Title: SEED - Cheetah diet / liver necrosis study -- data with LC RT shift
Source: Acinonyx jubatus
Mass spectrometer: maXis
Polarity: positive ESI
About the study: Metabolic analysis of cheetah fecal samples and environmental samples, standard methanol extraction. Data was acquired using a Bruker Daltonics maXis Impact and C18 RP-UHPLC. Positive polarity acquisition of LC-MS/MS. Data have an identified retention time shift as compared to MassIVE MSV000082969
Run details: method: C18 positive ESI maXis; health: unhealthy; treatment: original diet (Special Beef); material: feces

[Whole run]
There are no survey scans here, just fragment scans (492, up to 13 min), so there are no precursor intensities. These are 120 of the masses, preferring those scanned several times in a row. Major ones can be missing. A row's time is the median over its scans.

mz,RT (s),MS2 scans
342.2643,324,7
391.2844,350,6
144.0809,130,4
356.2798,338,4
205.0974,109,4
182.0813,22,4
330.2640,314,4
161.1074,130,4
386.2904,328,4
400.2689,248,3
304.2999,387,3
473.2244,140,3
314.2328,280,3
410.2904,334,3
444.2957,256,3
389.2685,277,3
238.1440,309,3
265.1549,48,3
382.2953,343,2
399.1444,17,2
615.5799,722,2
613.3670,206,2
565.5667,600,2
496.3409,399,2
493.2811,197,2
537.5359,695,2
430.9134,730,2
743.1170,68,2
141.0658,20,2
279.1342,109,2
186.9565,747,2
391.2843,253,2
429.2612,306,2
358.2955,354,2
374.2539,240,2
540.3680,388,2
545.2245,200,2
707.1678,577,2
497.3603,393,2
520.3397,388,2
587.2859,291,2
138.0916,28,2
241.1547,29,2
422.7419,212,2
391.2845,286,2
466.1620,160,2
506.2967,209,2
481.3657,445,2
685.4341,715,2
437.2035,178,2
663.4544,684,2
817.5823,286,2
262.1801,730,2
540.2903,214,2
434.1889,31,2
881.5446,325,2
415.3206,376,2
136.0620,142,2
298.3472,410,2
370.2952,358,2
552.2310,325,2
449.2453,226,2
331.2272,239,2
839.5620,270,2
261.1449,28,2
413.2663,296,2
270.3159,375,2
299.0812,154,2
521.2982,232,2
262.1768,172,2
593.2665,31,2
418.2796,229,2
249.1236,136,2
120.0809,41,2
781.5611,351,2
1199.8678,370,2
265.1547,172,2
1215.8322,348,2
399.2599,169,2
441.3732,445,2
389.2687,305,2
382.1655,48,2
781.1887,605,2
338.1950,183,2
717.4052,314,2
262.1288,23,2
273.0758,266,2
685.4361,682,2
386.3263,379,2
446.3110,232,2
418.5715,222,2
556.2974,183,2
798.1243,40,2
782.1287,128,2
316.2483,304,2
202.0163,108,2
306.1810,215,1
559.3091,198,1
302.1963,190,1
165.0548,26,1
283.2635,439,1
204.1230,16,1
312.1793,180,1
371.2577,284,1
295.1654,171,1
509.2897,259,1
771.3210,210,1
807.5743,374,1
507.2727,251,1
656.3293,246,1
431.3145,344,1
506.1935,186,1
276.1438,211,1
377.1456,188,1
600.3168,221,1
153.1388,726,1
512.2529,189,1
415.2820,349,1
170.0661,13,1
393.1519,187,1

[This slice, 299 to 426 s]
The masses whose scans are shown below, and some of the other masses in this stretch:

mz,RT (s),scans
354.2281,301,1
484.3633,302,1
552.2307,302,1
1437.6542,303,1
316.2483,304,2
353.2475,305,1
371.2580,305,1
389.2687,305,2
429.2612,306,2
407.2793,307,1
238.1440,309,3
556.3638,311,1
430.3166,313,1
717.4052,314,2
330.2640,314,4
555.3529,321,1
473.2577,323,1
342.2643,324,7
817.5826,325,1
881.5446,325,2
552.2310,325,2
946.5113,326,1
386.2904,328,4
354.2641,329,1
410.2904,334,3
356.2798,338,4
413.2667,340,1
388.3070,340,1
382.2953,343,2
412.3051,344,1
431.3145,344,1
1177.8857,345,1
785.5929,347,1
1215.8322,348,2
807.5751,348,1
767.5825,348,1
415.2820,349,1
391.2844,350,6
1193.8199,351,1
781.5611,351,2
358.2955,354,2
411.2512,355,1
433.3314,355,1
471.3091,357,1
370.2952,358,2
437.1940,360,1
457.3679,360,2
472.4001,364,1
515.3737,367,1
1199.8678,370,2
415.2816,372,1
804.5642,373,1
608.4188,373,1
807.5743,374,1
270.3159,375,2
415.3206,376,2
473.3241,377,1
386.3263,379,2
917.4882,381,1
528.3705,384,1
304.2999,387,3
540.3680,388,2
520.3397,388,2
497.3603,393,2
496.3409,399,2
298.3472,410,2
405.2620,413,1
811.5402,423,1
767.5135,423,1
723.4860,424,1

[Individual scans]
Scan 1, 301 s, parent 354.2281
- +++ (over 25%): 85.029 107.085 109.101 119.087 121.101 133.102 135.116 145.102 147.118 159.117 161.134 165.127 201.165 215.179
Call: Lipid: CAR 12:3;O (C19H31NO5, [M+H]+). The places of the oxygens and of any double bond are not determined.
Fragment ions:
  215.179 C16H23+ (loss of C3H9NO5)
  201.165 C15H21+ (loss of C4H11NO5)
  165.127 C11H17O+ (loss of C8H15NO4)
  159.117 C12H15+ (loss of C7H17NO5)
  147.118 C11H15+
  145.102 C11H13+
  133.102 C10H13+
  121.101 C9H13+
  119.087 C9H11+
  109.101 C8H13+
  107.085 C8H11+
  85.029 C4H5O2+

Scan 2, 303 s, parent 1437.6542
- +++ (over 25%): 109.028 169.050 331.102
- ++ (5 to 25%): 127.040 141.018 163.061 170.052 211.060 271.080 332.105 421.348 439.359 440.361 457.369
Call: Level 2: soyasaponin Ab | C67H104O33 | [M+H]+ | CC(=O)OCC1OC(OC2C(O)COC(OC3C(O)C(C)(C)CC4C5=CCC6C7(C)CCC(OC8OC(C(=O)O)C(O)C(O)C8OC8OC(CO)C(O)C(O)C8OC8OC(CO)C(O)C(O)C8O)C(C)(CO)C7CCC6(C)C5(C)CCC43C)C2O)C(OC(C)=O)C(OC(C)=O)C1OC(C)=O A positional isomer or stereoisomer could give the same spectrum.

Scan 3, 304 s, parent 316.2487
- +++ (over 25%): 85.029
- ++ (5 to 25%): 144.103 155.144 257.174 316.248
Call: Lipid CAR 10:0 (C17H33NO4, [M+H]+), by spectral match. The spectrum gives chain length, not branching or attachment site.
Fragment ions:
  316.248 C17H34NO4+ precursor
  257.174 C14H25O4+ (loss of C3H9N)
  155.144 C10H19O+ (loss of C7H15NO3)
  144.103 C7H14NO2+ (loss of C10H20O2)
  85.029 C4H5O2+

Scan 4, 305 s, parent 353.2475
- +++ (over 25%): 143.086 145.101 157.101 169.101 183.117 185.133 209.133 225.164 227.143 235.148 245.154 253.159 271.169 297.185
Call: Composition C24H33O2+; not identified further. Estimated probability 1.00. Class: Steroids and steroid derivatives. May be an in-source fragment.
Fragment ions:
  297.185 C20H25O2+ (loss of C4H8)
  271.169 C18H23O2+ (loss of C6H10)
  253.159 C18H21O+ (loss of C6H12O)
  245.154 C16H21O2+ (loss of C8H12)
  235.148 C18H19+ (loss of C6H14O2)
  227.143 C16H19O+ (loss of C8H14O)
  225.164 C17H21+ (loss of C7H12O2)
  209.133 C16H17+ (loss of C8H16O2)
  185.133 C14H17+ (loss of C10H16O2)
  183.117 C14H15+ (loss of C10H18O2)
  169.101 C13H13+ (loss of C11H20O2)
  157.101 C12H13+ (loss of C12H20O2)
  145.101 C11H13+
  143.086 C11H11+

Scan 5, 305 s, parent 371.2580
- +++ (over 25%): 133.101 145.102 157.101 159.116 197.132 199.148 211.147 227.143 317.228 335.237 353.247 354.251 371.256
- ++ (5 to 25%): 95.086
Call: Composition C24H35O3+; not identified further. May be an in-source fragment. Estimated probability 1.00.
Fragment ions:
  371.256 C24H35O3+ precursor
  353.247 C24H33O2+ (loss of H2O)
  335.237 C24H31O+ (loss of 2 H2O)
  317.228 C24H29+ (loss of 3 H2O)
  227.143 C16H19O+ (loss of C8H16O2)
  199.148 C15H19+ (loss of C9H16O3)
  197.132 C15H17+ (loss of C9H18O3)
  157.101 C12H13+
  145.102 C11H13+
  133.101 C10H13+
  95.086 C7H11+

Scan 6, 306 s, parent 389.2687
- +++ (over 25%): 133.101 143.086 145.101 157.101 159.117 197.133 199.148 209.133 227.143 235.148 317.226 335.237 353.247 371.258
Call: Composition C24H37O4+; not identified further. Estimated probability 1.00.
Fragment ions:
  371.258 C24H35O3+ (loss of H2O)
  353.247 C24H33O2+ (loss of 2 H2O)
  335.237 C24H31O+ (loss of 3 H2O)
  317.226 C24H29+
  227.143 C16H19O+ (loss of C8H18O3)
  209.133 C16H17+
  199.148 C15H19+ (loss of C9H18O4)
  197.133 C15H17+ (loss of C9H20O4)
  159.117 C12H15+
  157.101 C12H13+
  145.101 C11H13+
  143.086 C11H11+
  133.101 C10H13+

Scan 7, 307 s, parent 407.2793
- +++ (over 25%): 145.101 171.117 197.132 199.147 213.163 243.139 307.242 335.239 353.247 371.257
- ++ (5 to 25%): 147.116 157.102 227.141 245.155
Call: Likely 3-alpha-7-beta-12-keto, CC(CCC(=O)O)C1CCC2C3C(O)CC4CC(O)CCC4(C)C3CC(=O)C12C (C24H38O5, [M+H]+). Estimated probability 0.79. Class: Steroids and steroid derivatives.
Ranked candidates for C24H38O5 [M+H]+:
  3-alpha-7-beta-12-keto, CC(CCC(=O)O)C1CCC2C3C(O)CC4CC(O)CCC4(C)C3CC(=O)C12C: 0.79
  CC(CCC(=O)O)C1CC(=O)C2C3CCC4CC(O)CCC4(C)C3CC(O)C12C: 0.03
  other: 0.18
Fragment ions:
  353.247 C24H33O2+ (loss of 3 H2O)
  307.242 C23H31+
  213.163 C16H21+ (loss of C8H18O5)
  197.132 C15H17+
  171.117 C13H15+
  157.102 C12H13+
  147.116 C11H15+
  145.101 C11H13+

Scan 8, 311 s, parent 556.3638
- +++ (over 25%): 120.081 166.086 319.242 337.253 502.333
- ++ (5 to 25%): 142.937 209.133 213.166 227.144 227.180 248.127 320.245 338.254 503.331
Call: C33H49NO6, seen as [M+H]+. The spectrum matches Phe-CA, CC(CCC(=O)NC(Cc1ccccc1)C(=O)O)C1CCC2C3C(O)CC4CC(O)CCC4(C)C3CC(O)C12C (MSI level 2). Stereochemistry is not determined.
Fragment ions:
  502.333 C33H44NO3+ (loss of 3 H2O)
  337.253 C24H33O+
  319.242 C24H31+
  227.180 C17H23+
  227.144 C16H19O+
  209.133 C16H17+
  166.086 C9H12NO2+ (piece *NC(Cc1ccccc1)C(=O)O)
  120.081 C8H10N+ phenylalanine immonium

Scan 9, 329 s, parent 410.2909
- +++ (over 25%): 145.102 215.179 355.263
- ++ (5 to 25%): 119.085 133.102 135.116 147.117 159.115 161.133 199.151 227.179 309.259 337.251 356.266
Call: Composition C23H40NO5+; not identified further. A better scan would help confirm this.

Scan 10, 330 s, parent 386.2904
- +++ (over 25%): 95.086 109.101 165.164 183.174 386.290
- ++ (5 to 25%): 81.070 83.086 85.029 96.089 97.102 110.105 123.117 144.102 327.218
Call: C21H40NO5+; most likely C21H39NO5 as [M+H]+. No structure assigned. Estimated probability 0.85.
Fragment ions:
  386.290 C21H40NO5+ precursor
  327.218 C18H31O5+ (loss of C3H9N)
  183.174 C12H23O+
  165.164 C12H21+
  144.102 C7H14NO2+
  123.117 C9H15+
  109.101 C8H13+
  97.102 C7H13+
  95.086 C7H11+
  85.029 C4H5O2+
  83.086 C6H11+
  81.070 C6H9+

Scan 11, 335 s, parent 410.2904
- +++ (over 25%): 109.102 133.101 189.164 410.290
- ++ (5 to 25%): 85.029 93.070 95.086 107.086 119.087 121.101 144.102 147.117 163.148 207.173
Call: C23H40NO5+; most likely C23H39NO5 as [M+H]+. No structure assigned. Estimated probability 0.79.
Fragment ions:
  410.290 C23H40NO5+ precursor
  189.164 C14H21+
  163.148 C12H19+
  147.117 C11H15+
  144.102 C7H14NO2+
  133.101 C10H13+
  121.101 C9H13+
  119.087 C9H11+
  109.102 C8H13+
  107.086 C8H11+
  95.086 C7H11+
  93.070 C7H9+
  85.029 C4H5O2+

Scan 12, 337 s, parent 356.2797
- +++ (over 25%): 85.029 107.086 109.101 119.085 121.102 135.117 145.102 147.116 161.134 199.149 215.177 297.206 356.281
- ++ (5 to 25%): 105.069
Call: Likely the lipid CAR 13:1 (C20H38NO4, [M]+). A better scan would help confirm this. Estimated probability 0.71.
Fragment ions:
  356.281 C20H38NO4+ precursor
  297.206 C17H29O4+ (loss of C3H9N)
  147.116 C11H15+
  135.117 C10H15+
  121.102 C9H13+
  119.085 C9H11+
  109.101 C8H13+
  107.086 C8H11+
  105.069 C8H9+
  85.029 C4H5O2+

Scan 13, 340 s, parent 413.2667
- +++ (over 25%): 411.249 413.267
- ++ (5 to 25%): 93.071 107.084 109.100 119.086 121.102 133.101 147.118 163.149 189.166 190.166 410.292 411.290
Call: C24H38NaO4+; most likely C24H38O4 as [M+Na]+. No structure assigned.

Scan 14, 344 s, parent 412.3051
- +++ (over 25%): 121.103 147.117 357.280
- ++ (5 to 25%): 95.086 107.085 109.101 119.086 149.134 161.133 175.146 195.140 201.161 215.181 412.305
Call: Tentative composition C23H42NO5+. A better scan would help confirm this.

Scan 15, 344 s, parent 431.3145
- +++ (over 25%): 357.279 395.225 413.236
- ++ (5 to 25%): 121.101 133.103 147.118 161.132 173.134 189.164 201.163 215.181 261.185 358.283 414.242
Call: Tentative composition C27H43O4+. Estimated probability 0.65. Class: Steroids and steroid derivatives.
Fragment ions:
  357.279 C24H37O2+ (loss of C3H6O2)
  261.185 C17H25O2+ (loss of C10H18O2)
  201.163 C15H21+
  189.164 C14H21+
  173.134 C13H17+
  161.132 C12H17+
  121.101 C9H13+

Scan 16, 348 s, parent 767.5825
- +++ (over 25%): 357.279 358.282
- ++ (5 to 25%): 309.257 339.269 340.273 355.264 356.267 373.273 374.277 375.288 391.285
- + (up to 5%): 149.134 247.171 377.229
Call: C48H79O7+; most likely C48H78O7 as [M+H]+. No structure assigned. Estimated probability 0.88. Class: Steroids and steroid derivatives.
Ranked candidates for C48H78O7 [M+H]+:
  CC(CCC(=O)OC1CCC2(C)C(C1)CC(O)C1C2CCC2(C)C(C(C)CCC(=O)O)CCC12)C1CCC2C3C(O)CC4CC(O)CCC4(C)C3CCC12C: 0.12
  CC(CCC(=O)OC1CCC2(C)C(CCC3C2CC(O)C2(C)C(C(C)CCC(=O)O)CCC32)C1)C1CCC2C3CCC4CC(O)CCC4(C)C3CC(O)C12C: 0.08
  CC(CCC(=O)O)C1CCC2C3C(O)CC4CC(OC(=O)CCC(C)C5CCC6C7CCC8CC(O)CCC8(C)C7CC(O)C56C)CCC4(C)C3CCC12C: 0.03
  CC(CCC(=O)OC1CCC2(C)C(C1)CC(O)C1C2CCC2(C)C(C(C)CCC(=O)O)CCC12)C1CCC2C3CC(O)C4CC(O)CCC4(C)C3CCC12C: 0.03
  CC(CCC(=O)OC1CC2CC(O)CCC2(C)C2CCC3(C)C(C(C)CCC(=O)O)CCC3C12)C1CCC2C3C(O)CC4CC(O)CCC4(C)C3CCC12C: 0.03
  other: 0.71
Fragment ions:
  391.285 C24H39O4+
  373.273 C24H37O3+
  357.279 C24H37O2+
  355.264 C24H35O2+
  339.269 C24H35O+
  309.257 C23H33+

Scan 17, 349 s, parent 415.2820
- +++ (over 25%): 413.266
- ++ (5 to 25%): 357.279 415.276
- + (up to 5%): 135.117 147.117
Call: Composition C24H40NaO4+; not identified further.

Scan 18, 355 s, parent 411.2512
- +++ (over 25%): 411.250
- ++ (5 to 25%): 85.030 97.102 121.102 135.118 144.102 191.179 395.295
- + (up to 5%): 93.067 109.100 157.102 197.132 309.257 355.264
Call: C24H36NaO4+; most likely C24H36O4 as [M+Na]+. No structure assigned. A better scan would help confirm this. Estimated probability 0.80.
Ranked candidates for C24H36O4 [M+Na]+:
  3,12-Diketocholanic acid, CC(CCC(=O)O)C1CCC2C3CCC4CC(=O)CCC4(C)C3CC(=O)C12C: 0.32
  7alpha-hydroxy-3-oxochol-4-en-24-oate, CC(CCC(=O)O)C1CCC2C3C(O)CC4=CC(=O)CCC4(C)C3CCC12C: 0.13
  3,6-Diketocholanic acid, CC(CCC(=O)O)C1CCC2C3CC(=O)C4CC(=O)CCC4(C)C3CCC12C: 0.07
  CC(CCC(=O)O)C1CC(=O)C2=C3CCC4CC(O)CCC4(C)C3CCC21C: 0.04
  other: 0.44
Fragment ions:
  411.250 C24H36NaO4+ precursor
  197.132 C15H17+
  191.179 C14H23+
  157.102 C12H13+
  135.118 C10H15+
  121.102 C9H13+

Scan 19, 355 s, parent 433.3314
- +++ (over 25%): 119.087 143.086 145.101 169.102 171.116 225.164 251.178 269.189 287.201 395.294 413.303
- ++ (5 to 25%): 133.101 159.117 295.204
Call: Composition C27H45O4+; not identified further.

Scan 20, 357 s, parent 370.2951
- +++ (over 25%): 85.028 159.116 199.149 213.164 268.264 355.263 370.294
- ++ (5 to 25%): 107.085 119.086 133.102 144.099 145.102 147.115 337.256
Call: Tentative composition C21H40NO4+. A better scan would help confirm this.

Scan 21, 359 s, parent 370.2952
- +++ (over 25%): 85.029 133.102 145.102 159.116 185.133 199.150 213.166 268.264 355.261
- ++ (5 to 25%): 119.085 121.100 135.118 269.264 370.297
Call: Composition C21H40NO4+; not identified further. A better scan would help confirm this.

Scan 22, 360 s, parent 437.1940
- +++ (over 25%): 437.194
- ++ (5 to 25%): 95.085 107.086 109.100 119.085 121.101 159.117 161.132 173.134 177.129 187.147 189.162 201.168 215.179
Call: Tentative composition C24H30NaO6+. A better scan would help confirm this. Estimated probability 0.81.
Fragment ions:
  437.194 C24H30NaO6+ precursor
  187.147 C14H19+
  173.134 C13H17+
  161.132 C12H17+
  159.117 C12H15+
  121.101 C9H13+
  119.085 C9H11+
  107.086 C8H11+

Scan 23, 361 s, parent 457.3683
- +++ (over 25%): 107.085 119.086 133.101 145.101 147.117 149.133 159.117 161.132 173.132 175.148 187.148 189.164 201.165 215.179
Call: C30H49O3+; most likely C30H48O3 as [M+H]+. No structure assigned. Estimated probability 0.74. Class: Prenol lipids.
Fragment ions:
  215.179 C16H23+
  201.165 C15H21+
  189.164 C14H21+
  187.148 C14H19+
  175.148 C13H19+
  173.132 C13H17+
  161.132 C12H17+
  159.117 C12H15+
  149.133 C11H17+
  147.117 C11H15+
  145.101 C11H13+
  133.101 C10H13+
  119.086 C9H11+
  107.085 C8H11+

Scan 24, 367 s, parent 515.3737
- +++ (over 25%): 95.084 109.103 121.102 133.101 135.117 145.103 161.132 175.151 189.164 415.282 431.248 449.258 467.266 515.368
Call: Tentative composition C32H51O5+.

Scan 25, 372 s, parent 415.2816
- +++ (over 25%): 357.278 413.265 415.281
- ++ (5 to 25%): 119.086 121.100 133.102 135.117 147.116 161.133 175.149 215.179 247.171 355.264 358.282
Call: Composition C24H40NaO4+; not identified further. Estimated probability 1.00. Class: Steroids and steroid derivatives.
Fragment ions:
  415.281 C24H40NaO4+ precursor
  357.278 C24H37O2+
  355.264 C24H35O2+
  215.179 C16H23+
  175.149 C13H19+
  161.133 C12H17+
  147.116 C11H15+
  135.117 C10H15+
  133.102 C10H13+
  121.100 C9H13+
  119.086 C9H11+

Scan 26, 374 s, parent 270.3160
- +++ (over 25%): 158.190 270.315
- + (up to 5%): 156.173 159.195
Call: Likely Dimethyldioctylammonium, CCCCCCCC[N+](C)(C)CCCCCCCC (C18H40N, [M]+). Estimated probability 0.83. Class: Organonitrogen compounds.
Ranked candidates for C18H40N [M]+:
  Dimethyldioctylammonium, CCCCCCCC[N+](C)(C)CCCCCCCC: 0.83
  other: 0.17
Fragment ions:
  270.315 C18H40N+ precursor
  158.190 C10H24N+ (loss of C8H16)

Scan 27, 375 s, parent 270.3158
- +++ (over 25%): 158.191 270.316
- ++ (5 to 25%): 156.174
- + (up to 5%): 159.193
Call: Likely Dimethyldioctylammonium, CCCCCCCC[N+](C)(C)CCCCCCCC (C18H40N, [M]+). Estimated probability 0.83. Class: Organonitrogen compounds.
Ranked candidates for C18H40N [M]+:
  Dimethyldioctylammonium, CCCCCCCC[N+](C)(C)CCCCCCCC: 0.83
  other: 0.17
Fragment ions:
  270.316 C18H40N+ precursor
  158.191 C10H24N+ (loss of C8H16)
  156.174 C10H22N+ (loss of C8H18)

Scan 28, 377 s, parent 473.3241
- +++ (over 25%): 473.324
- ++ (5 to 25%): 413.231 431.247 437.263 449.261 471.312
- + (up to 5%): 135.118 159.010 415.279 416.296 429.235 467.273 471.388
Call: Tentative composition C27H46NaO5+. A better scan would help confirm this.

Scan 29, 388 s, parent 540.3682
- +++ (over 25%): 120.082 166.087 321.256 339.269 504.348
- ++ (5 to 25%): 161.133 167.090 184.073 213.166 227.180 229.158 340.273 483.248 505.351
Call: Likely Phe-DCA, CC(CCC(=O)NC(Cc1ccccc1)C(=O)O)C1CCC2C3CCC4CC(O)CCC4(C)C3CC(O)C12C (C33H49NO5, [M+H]+). Estimated probability 0.72. Class: Steroids and steroid derivatives.
Ranked candidates for C33H49NO5 [M+H]+:
  Phe-DCA, CC(CCC(=O)NC(Cc1ccccc1)C(=O)O)C1CCC2C3CCC4CC(O)CCC4(C)C3CC(O)C12C: 0.72
  Phenylalanine conjugated chenodeoxycholic acid, CC(CCC(=O)NC(Cc1ccccc1)C(=O)O)C1CCC2C3C(O)CC4CC(O)CCC4(C)C3CCC12C: 0.04
  other: 0.24
Fragment ions:
  504.348 C33H46NO3+ (loss of 2 H2O)
  339.269 C24H35O+
  229.158 C16H21O+
  227.180 C17H23+
  166.087 C9H12NO2+ (piece *NC(Cc1ccccc1)C(=O)O)
  161.133 C12H17+
  120.082 C8H10N+ phenylalanine immonium

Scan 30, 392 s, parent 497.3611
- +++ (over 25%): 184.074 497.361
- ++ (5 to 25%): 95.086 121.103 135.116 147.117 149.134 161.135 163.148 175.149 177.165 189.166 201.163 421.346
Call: Low-mass fragments fit 163.148 C12H19+, 147.117 C11H15+, 95.086 C7H11+.

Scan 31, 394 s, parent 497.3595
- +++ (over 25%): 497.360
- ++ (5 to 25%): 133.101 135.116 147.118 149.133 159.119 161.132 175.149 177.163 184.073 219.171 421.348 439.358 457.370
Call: Low-mass fragments fit 149.133 C11H17+, 133.101 C10H13+.

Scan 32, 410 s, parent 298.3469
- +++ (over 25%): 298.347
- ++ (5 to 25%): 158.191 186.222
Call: Composition C20H44N+; not identified further. Estimated probability 1.00. Class: Organonitrogen compounds.
Fragment ions:
  298.347 C20H44N+ precursor
  186.222 C12H28N+ (loss of C8H16)
  158.191 C10H24N+ (loss of C10H20)

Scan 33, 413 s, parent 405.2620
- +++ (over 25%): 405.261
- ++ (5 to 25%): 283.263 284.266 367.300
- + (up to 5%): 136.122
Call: Tentative composition C22H38NaO5+. A better scan would help confirm this.

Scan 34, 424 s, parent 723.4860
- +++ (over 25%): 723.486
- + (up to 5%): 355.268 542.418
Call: Composition C35H72NaO13+; not identified further. This ion alone may not settle the call.

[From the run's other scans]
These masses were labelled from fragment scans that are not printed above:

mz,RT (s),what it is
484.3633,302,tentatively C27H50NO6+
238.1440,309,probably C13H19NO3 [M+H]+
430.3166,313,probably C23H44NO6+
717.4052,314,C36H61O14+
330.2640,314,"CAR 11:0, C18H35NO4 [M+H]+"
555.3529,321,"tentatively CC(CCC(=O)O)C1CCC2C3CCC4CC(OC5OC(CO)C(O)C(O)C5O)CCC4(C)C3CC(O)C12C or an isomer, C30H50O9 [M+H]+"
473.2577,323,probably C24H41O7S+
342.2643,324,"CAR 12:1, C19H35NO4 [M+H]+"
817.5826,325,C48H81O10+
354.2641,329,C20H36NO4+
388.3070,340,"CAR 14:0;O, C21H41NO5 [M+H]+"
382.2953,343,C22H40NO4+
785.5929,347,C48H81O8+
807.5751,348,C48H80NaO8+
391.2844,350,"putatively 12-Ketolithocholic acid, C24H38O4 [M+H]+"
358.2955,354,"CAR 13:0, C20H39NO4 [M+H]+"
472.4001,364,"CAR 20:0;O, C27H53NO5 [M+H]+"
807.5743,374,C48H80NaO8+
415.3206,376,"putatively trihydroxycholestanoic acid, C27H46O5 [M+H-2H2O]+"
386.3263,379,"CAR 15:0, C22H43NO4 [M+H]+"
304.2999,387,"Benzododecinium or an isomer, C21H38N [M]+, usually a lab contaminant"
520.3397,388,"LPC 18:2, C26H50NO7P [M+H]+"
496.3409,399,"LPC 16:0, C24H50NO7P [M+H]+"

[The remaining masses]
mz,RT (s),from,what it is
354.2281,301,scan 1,"CAR 12:3;O, C19H31NO5 [M+H]+"
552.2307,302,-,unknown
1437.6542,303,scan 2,"putatively soyasaponin Ab or an isomer, C67H104O33 [M+H]+"
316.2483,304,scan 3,"putatively CAR 10:0, C17H33NO4 [M+H]+"
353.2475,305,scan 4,C24H33O2+
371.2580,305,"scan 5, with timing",probably [M+H-2H2O]+ of the molecule that gives 407.2793 (likely 3-alpha-7-beta-12-keto)
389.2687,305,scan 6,C24H37O4+
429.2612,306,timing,probably [M+Na]+ of the molecule that gives 407.2793 (likely 3-alpha-7-beta-12-keto)
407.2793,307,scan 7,"likely 3-alpha-7-beta-12-keto, C24H38O5 [M+H]+"
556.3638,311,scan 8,"putatively Phe-CA, C33H49NO6 [M+H]+"
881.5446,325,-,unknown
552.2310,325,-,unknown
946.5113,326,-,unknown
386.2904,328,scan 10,probably C21H39NO5 [M+H]+
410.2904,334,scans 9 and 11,probably C23H39NO5 [M+H]+
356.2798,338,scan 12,"likely CAR 13:1, C20H38NO4 [M]+"
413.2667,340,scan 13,probably C24H38O4 [M+Na]+
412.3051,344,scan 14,tentatively C23H42NO5+
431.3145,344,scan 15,tentatively C27H43O4+
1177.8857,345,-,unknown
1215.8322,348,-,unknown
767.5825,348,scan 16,probably C48H78O7 [M+H]+
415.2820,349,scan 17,probably C24H40NaO4+
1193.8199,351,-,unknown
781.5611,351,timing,probably [2M+H]+ of the molecule that gives 391.2844 (putatively 12-Ketolithocholic acid)
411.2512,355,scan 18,probably C24H36O4 [M+Na]+
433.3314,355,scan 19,probably C27H45O4+
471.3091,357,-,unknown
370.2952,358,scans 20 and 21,tentatively C21H40NO4+
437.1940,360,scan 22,tentatively C24H30NaO6+
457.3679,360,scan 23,probably C30H48O3 [M+H]+
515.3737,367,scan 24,tentatively C32H51O5+
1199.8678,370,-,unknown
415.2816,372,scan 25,C24H40NaO4+
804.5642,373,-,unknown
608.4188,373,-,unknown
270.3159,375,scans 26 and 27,"likely Dimethyldioctylammonium, C18H40N [M]+, usually a lab contaminant"
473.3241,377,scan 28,tentatively C27H46NaO5+
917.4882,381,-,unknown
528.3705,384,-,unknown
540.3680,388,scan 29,"likely Phe-DCA, C33H49NO5 [M+H]+"
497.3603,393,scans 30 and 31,unknown
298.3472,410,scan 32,C20H44N+
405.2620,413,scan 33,tentatively C22H38NaO5+
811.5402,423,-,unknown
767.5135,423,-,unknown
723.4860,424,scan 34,probably C35H72NaO13+

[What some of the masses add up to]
- At 307 s, 3 masses probably come from one molecule, likely 3-alpha-7-beta-12-keto (C24H38O5): 407.2793 [M+H]+, 429.2612 [M+Na]+ and 371.2580 [M+H-2H2O]+.
- At 350 s, 2 masses probably come from one molecule, putatively 12-Ketolithocholic acid (C24H38O4): 391.2844 [M+H]+ and 781.5611 [2M+H]+.